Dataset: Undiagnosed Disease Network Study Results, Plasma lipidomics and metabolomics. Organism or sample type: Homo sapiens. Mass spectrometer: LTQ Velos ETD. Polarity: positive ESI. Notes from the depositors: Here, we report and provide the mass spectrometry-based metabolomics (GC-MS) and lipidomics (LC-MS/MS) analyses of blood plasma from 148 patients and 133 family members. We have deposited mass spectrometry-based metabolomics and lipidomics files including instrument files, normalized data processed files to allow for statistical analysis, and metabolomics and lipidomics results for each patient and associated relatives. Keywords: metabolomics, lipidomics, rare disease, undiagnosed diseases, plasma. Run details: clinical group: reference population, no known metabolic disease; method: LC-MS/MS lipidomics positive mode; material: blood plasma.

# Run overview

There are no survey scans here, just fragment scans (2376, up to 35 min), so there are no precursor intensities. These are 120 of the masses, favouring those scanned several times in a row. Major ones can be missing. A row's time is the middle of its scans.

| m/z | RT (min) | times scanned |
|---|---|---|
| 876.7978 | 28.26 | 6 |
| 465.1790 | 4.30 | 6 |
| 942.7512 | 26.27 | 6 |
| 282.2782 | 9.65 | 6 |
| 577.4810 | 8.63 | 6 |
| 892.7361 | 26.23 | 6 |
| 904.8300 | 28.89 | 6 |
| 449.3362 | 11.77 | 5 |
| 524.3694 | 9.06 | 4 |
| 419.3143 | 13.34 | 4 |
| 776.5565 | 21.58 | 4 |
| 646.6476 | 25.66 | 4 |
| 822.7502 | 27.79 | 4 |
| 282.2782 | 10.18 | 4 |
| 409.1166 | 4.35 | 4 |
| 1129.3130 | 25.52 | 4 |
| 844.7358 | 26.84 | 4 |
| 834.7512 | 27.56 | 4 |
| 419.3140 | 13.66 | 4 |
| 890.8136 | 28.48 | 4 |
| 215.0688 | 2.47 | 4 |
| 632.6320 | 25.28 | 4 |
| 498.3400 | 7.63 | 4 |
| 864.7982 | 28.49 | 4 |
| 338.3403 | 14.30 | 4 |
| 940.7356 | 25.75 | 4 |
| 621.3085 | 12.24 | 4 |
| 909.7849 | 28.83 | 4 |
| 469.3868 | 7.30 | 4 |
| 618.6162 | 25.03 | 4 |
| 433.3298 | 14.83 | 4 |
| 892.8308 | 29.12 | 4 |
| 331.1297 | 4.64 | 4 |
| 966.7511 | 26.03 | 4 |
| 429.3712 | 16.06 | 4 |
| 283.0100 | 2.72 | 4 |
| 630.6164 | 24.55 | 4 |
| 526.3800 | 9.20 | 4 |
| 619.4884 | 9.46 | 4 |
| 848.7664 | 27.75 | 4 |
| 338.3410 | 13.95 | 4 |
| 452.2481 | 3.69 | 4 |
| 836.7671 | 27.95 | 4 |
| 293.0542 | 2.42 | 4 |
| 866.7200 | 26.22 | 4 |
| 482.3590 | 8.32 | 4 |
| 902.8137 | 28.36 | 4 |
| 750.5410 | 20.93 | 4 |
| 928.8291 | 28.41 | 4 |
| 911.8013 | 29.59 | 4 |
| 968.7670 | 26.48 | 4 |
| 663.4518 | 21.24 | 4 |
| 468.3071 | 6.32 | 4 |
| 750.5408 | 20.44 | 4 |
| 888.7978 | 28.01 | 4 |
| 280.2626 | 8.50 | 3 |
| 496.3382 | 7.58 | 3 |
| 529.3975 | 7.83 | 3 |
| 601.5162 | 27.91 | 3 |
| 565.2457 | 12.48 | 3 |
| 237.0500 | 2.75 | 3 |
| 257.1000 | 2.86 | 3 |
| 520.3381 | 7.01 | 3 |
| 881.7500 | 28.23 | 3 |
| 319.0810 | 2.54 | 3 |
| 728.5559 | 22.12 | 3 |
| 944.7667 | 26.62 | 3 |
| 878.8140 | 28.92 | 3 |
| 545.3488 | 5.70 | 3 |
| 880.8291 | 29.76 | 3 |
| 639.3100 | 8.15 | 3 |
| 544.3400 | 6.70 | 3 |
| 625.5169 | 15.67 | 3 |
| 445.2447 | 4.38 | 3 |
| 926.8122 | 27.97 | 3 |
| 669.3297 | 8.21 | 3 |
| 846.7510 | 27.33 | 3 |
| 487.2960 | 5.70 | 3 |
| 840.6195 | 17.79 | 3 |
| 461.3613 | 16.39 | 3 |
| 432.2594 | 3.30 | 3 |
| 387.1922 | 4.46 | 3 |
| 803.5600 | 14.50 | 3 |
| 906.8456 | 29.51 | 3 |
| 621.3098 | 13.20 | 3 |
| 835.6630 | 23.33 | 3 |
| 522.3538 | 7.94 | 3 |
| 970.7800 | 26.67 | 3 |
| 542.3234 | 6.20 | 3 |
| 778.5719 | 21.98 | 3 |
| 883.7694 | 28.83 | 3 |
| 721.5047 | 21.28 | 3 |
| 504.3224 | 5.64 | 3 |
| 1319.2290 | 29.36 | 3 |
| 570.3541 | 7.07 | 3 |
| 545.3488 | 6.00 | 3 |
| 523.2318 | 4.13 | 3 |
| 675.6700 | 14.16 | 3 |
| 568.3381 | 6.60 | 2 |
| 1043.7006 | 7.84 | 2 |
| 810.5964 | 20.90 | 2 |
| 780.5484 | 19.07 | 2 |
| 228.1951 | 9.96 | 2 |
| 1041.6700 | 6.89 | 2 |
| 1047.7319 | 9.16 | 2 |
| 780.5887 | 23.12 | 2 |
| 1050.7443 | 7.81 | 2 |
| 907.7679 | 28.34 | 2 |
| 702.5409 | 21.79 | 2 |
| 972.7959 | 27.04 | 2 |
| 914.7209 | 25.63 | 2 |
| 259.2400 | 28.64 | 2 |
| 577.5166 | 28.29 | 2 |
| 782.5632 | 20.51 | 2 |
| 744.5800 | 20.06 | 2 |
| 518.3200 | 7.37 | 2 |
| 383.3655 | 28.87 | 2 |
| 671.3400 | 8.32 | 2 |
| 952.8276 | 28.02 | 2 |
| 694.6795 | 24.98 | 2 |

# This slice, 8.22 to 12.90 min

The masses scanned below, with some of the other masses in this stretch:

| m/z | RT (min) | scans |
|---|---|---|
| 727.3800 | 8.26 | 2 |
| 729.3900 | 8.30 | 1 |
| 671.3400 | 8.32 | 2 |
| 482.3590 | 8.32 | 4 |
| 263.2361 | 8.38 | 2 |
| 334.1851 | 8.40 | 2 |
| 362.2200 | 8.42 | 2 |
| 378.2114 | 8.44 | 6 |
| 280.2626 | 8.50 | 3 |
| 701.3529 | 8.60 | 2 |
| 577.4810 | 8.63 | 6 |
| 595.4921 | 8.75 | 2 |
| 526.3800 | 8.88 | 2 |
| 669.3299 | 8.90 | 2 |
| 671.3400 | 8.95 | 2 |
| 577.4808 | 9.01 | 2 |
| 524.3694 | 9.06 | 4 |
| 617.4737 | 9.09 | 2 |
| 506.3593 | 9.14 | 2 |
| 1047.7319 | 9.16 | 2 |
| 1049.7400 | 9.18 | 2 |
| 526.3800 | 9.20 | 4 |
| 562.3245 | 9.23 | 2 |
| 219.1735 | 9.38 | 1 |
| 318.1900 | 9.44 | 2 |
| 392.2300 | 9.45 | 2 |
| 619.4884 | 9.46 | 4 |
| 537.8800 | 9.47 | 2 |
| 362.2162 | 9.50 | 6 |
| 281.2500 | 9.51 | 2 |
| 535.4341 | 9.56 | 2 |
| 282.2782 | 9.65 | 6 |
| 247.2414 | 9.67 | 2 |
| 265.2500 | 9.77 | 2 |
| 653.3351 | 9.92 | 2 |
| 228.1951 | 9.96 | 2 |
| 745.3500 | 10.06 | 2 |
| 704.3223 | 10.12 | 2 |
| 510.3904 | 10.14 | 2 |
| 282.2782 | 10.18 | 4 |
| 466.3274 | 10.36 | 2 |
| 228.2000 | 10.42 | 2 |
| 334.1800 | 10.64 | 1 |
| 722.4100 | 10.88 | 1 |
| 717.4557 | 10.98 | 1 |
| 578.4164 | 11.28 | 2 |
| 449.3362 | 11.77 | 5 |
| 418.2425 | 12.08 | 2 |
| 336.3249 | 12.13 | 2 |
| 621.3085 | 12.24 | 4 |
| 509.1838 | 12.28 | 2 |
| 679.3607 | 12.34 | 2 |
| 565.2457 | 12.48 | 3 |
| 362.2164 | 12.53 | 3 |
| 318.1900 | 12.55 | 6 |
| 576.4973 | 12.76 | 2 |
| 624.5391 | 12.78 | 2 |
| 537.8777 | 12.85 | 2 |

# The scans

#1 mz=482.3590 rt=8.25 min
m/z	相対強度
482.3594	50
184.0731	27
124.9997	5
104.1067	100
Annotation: Likely the lipid LPC O-16:0 (C24H52NO6P, [M+H]+). (p = 0.84).
Assigned peaks:
  482.3594 = precursor
  184.0731 = C5H15NO4P+
  124.9997 = C2H6O4P+
  104.1067 = C5H14NO+

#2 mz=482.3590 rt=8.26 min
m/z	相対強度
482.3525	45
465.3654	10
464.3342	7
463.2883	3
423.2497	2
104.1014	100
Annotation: Tentative composition C24H53NO6P+. This scan alone may not settle the call. Much of the strong signal is not assigned to this ion.

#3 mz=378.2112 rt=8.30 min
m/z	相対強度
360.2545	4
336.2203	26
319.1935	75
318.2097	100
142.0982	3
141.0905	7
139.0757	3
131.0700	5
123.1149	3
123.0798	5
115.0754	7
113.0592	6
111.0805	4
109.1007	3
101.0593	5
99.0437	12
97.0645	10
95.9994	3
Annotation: Tentative composition C17H32NO8+. This spectrum alone may not be enough to confirm it.

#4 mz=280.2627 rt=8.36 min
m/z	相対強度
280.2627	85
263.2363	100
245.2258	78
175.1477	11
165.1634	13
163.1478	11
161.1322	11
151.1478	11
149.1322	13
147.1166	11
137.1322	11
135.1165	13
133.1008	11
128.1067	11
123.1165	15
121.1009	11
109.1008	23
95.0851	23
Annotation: Tentatively the lipid FA 18:2 amide (C18H33NO, [M+H]+). (p = 0.65).
Assigned peaks:
  280.2627 = precursor
  263.2363 = C18H31O+ (loss of NH3)
  245.2258 = C18H29+ (loss of H2O + NH3)
  165.1634 = C12H21+
  163.1478 = C12H19+
  151.1478 = C11H19+
  149.1322 = C11H17+
  147.1166 = C11H15+
  137.1322 = C10H17+
  135.1165 = C10H15+
  133.1008 = C10H13+
  128.1067 = C7H14NO+
  123.1165 = C9H15+
  121.1009 = C9H13+
  109.1008 = C8H13+
  95.0851 = C7H11+

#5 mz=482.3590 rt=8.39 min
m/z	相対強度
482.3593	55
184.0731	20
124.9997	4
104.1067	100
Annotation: Likely the lipid LPC O-16:0 (C24H52NO6P, [M+H]+). (p = 0.84).
Assigned peaks:
  482.3593 = precursor
  184.0731 = C5H15NO4P+
  104.1067 = C5H14NO+

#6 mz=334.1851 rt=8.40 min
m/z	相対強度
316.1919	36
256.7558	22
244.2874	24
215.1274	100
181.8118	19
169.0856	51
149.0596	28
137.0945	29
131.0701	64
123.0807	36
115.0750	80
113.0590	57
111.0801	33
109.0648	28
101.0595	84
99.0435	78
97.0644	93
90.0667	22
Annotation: Tentative composition C15H28NO7+. This spectrum alone may not be enough to confirm it. (p = 0.80).
Assigned peaks:
  215.1274 = C11H19O4+
  169.0856 = C9H13O3+
  149.0596 = C9H9O2+
  131.0701 = C6H11O3+
  123.0807 = C8H11O+
  115.0750 = C6H11O2+
  113.0590 = C6H9O2+
  111.0801 = C7H11O+
  109.0648 = C7H9O+
  101.0595 = C5H9O2+
  99.0435 = C5H7O2+
  97.0644 = C6H9O+

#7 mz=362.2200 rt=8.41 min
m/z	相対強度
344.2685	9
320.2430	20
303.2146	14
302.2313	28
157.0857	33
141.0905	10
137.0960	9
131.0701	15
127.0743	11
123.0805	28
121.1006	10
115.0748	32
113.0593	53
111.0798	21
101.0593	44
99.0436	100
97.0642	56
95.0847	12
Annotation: Low-mass fragments fit 157.0857 C8H13O3+, 141.0905 C8H13O2+, 137.0960 C9H13O+, 131.0701 C6H11O3+, 123.0805 C8H11O+, 121.1006 C9H13+, 115.0748 C6H11O2+, 113.0593 C6H9O2+, 111.0798 C7H11O+, 101.0593 C5H9O2+, 99.0436 C5H7O2+, 95.0847 C7H11+. No confident formula. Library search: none.

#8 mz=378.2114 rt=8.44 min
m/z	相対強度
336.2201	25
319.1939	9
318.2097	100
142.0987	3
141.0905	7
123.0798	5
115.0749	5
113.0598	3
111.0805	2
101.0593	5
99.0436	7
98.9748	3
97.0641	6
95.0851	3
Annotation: Low-mass fragments fit 141.0905 C8H13O2+, 115.0749 C6H11O2+, 101.0593 C5H9O2+, 99.0436 C5H7O2+. No confident formula. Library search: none.

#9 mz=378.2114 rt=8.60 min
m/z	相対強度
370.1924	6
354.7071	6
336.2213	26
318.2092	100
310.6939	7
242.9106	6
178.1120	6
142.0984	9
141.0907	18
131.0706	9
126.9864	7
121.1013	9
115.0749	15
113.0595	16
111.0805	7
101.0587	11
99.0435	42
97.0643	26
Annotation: C17H32NO8+; most likely C17H28O8 as [M+NH4]+. No structure assigned. This scan alone may not settle the call. (p = 0.70).
Assigned peaks:
  141.0907 = C8H13O2+
  131.0706 = C6H11O3+
  121.1013 = C9H13+
  115.0749 = C6H11O2+
  113.0595 = C6H9O2+
  111.0805 = C7H11O+
  101.0587 = C5H9O2+
  99.0435 = C5H7O2+
  97.0643 = C6H9O+

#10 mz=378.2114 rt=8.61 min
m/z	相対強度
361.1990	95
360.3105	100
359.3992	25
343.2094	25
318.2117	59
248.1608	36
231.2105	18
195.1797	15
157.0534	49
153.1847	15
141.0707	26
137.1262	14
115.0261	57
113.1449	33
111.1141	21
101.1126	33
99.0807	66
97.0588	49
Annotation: Tentative composition C17H32NO8+. This scan alone may not settle the call.

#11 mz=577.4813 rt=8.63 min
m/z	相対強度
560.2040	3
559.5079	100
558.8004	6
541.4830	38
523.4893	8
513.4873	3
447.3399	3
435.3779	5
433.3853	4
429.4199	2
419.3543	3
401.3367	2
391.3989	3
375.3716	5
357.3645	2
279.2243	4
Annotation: Composition C36H65O5+; not identified further. This scan alone may not settle the call.

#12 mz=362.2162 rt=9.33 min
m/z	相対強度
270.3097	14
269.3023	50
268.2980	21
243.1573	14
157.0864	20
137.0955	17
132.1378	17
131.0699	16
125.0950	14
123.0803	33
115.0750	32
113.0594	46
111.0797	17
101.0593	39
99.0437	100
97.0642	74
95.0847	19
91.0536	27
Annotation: C17H32NO7+; most likely C17H28O7 as [M+NH4]+. No structure assigned. (p = 0.77).
Assigned peaks:
  157.0864 = C8H13O3+
  137.0955 = C9H13O+
  131.0699 = C6H11O3+
  125.0950 = C8H13O+
  123.0803 = C8H11O+
  115.0750 = C6H11O2+
  113.0594 = C6H9O2+
  111.0797 = C7H11O+
  101.0593 = C5H9O2+
  99.0437 = C5H7O2+
  97.0642 = C6H9O+
  95.0847 = C7H11+
  91.0536 = C7H7+

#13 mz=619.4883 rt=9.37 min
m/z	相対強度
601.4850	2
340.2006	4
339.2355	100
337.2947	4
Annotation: Tentative composition C36H68NaO6+. This scan alone may not settle the call.

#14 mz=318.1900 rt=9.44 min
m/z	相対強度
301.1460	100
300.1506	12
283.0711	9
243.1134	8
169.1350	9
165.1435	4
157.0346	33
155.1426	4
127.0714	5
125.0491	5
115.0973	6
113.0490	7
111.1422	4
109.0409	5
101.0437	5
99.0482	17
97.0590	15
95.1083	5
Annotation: Composition C15H28NO6+; not identified further. This scan alone may not settle the call. Much of the strong signal is not assigned to this ion.

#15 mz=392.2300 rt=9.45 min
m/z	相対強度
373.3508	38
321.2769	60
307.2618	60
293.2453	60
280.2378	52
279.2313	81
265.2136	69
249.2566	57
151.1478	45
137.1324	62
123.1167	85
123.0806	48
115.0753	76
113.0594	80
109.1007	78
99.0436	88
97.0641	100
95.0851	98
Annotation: Low-mass fragments fit 151.1478 C11H19+, 137.1324 C10H17+, 123.1167 C9H15+, 123.0806 C8H11O+, 115.0753 C6H11O2+, 113.0594 C6H9O2+, 109.1007 C8H13+, 99.0436 C5H7O2+, 95.0851 C7H11+. No confident formula. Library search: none.

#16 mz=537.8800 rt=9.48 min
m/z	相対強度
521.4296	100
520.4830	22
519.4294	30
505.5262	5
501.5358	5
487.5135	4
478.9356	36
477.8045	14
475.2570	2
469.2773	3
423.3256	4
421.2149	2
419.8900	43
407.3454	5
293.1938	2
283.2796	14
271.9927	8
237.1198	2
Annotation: Likely inorganic or metal-containing ion. This scan alone may not settle the call. (p = 0.77)

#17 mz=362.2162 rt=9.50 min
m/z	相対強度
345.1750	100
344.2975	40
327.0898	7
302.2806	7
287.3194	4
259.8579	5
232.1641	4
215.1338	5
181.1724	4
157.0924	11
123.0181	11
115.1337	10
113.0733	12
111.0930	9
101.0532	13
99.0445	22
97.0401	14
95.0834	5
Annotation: Composition C17H32NO7+; not identified further. This scan alone may not settle the call.

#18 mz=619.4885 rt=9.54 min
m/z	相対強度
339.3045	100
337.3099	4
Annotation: Tentative composition C36H68NaO6+. (p = 0.90).
Assigned peaks:
  339.3045 = C25H39+

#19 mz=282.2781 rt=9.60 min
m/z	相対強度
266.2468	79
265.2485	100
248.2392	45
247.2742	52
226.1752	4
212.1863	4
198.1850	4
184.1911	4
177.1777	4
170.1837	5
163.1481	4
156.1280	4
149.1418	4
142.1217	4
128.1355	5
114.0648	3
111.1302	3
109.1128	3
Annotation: Tentative composition C18H36NO+.

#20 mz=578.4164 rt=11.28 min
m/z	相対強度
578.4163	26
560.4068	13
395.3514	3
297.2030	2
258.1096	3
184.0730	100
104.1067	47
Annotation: Lipid: LPC 22:1 (C30H60NO7P, [M+H]+).
Assigned peaks:
  578.4163 = precursor
  560.4068 = C30H59NO6P+ (loss of H2O)
  184.0730 = C5H15NO4P+
  104.1067 = C5H14NO+

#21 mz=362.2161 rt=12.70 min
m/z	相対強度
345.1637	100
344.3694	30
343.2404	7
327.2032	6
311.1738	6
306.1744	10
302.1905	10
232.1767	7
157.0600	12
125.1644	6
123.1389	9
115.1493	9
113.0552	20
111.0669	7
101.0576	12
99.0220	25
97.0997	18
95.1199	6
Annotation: Composition C17H32NO7+; not identified further. This scan alone may not settle the call.

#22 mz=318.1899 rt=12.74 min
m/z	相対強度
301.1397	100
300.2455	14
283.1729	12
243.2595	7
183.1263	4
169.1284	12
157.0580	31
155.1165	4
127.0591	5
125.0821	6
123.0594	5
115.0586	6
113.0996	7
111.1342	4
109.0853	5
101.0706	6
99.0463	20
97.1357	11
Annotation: Composition C15H28NO6+; not identified further. This scan alone may not settle the call. Much of the strong signal is not assigned to this ion.

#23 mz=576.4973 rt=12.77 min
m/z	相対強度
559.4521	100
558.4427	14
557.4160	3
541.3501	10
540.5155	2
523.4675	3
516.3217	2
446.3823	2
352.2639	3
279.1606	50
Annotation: Tentative composition C36H66NO4+. This scan alone may not settle the call. Much of the strong signal is not assigned to this ion.

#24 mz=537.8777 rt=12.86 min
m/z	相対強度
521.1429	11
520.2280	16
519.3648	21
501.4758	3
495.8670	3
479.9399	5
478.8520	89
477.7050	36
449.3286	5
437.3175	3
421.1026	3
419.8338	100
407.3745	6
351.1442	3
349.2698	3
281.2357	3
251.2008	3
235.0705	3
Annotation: Likely inorganic or metal-containing ion. This scan alone may not settle the call. (p = 0.78)

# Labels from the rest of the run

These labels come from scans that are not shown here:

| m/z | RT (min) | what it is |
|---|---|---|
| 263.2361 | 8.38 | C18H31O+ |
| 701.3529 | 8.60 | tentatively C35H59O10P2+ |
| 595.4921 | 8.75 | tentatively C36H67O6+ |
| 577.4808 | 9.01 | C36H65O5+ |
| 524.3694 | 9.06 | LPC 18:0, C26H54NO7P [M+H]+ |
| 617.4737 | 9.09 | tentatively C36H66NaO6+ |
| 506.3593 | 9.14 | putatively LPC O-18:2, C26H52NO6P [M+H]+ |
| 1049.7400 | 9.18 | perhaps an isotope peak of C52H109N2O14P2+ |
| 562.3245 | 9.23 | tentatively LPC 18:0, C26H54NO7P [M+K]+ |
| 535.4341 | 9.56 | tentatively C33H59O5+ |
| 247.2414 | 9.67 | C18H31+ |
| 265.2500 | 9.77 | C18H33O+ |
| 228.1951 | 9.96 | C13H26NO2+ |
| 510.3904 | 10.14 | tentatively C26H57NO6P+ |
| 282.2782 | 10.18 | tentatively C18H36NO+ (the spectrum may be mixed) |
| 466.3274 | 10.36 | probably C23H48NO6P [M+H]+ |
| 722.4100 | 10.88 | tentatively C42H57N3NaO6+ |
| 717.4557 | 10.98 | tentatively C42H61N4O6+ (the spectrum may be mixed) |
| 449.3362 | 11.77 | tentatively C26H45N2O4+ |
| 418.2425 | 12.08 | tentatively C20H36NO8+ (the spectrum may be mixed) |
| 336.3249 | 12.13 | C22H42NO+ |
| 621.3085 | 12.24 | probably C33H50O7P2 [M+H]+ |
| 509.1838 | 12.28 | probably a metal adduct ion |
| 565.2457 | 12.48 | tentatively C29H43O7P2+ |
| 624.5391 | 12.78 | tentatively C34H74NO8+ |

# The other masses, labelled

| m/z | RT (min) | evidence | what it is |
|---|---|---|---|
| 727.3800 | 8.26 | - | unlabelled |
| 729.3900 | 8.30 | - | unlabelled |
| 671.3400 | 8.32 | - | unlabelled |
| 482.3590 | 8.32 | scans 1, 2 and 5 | likely LPC O-16:0, C24H52NO6P [M+H]+ |
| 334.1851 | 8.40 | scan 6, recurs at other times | tentatively C15H28NO7+ (perhaps background, or a peak's tail) |
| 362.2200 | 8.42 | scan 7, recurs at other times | unlabelled (perhaps background, or a peak's tail) |
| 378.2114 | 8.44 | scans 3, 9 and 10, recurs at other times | probably C17H28O8 [M+NH4]+ (perhaps background, or a peak's tail) |
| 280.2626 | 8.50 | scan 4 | tentatively FA 18:2 amide, C18H33NO [M+H]+ |
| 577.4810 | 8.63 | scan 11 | probably C36H65O5+ |
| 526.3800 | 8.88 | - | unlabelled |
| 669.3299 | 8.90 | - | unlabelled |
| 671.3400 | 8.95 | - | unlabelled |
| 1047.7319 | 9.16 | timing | probably [2M+H]+ of the molecule that gives 562.3245 (tentatively LPC 18:0) |
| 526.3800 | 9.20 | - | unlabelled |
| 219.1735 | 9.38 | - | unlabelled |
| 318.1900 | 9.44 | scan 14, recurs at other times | probably C15H28NO6+ (the spectrum may be mixed) (perhaps background, or a peak's tail) |
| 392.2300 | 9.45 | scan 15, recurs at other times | unlabelled (perhaps background, or a peak's tail) |
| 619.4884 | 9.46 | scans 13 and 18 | tentatively C36H68NaO6+ |
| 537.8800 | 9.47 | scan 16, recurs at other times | probably an inorganic or metal-containing ion (perhaps background, or a peak's tail) |
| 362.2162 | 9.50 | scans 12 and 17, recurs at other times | probably C17H28O7 [M+NH4]+ (perhaps background, or a peak's tail) |
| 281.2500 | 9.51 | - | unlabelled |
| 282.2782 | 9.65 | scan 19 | tentatively C18H36NO+ |
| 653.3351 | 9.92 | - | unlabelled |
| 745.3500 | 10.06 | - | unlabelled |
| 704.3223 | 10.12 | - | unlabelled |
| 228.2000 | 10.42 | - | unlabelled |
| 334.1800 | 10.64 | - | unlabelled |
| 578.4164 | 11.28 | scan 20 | LPC 22:1, C30H60NO7P [M+H]+ |
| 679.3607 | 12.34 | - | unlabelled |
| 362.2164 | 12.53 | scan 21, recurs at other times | probably C17H32NO7+ (perhaps background, or a peak's tail) |
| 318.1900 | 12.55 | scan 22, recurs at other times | probably C15H28NO6+ (the spectrum may be mixed) (perhaps background, or a peak's tail) |
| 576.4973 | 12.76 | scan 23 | tentatively C36H66NO4+ (the spectrum may be mixed) |
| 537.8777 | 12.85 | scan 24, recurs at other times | probably an inorganic or metal-containing ion (perhaps background, or a peak's tail) |

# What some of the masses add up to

- At 9.23 min, 2 masses probably come from one molecule, tentatively LPC 18:0 (C26H54NO7P): 562.3245 [M+K]+ and 1047.7319 [2M+H]+.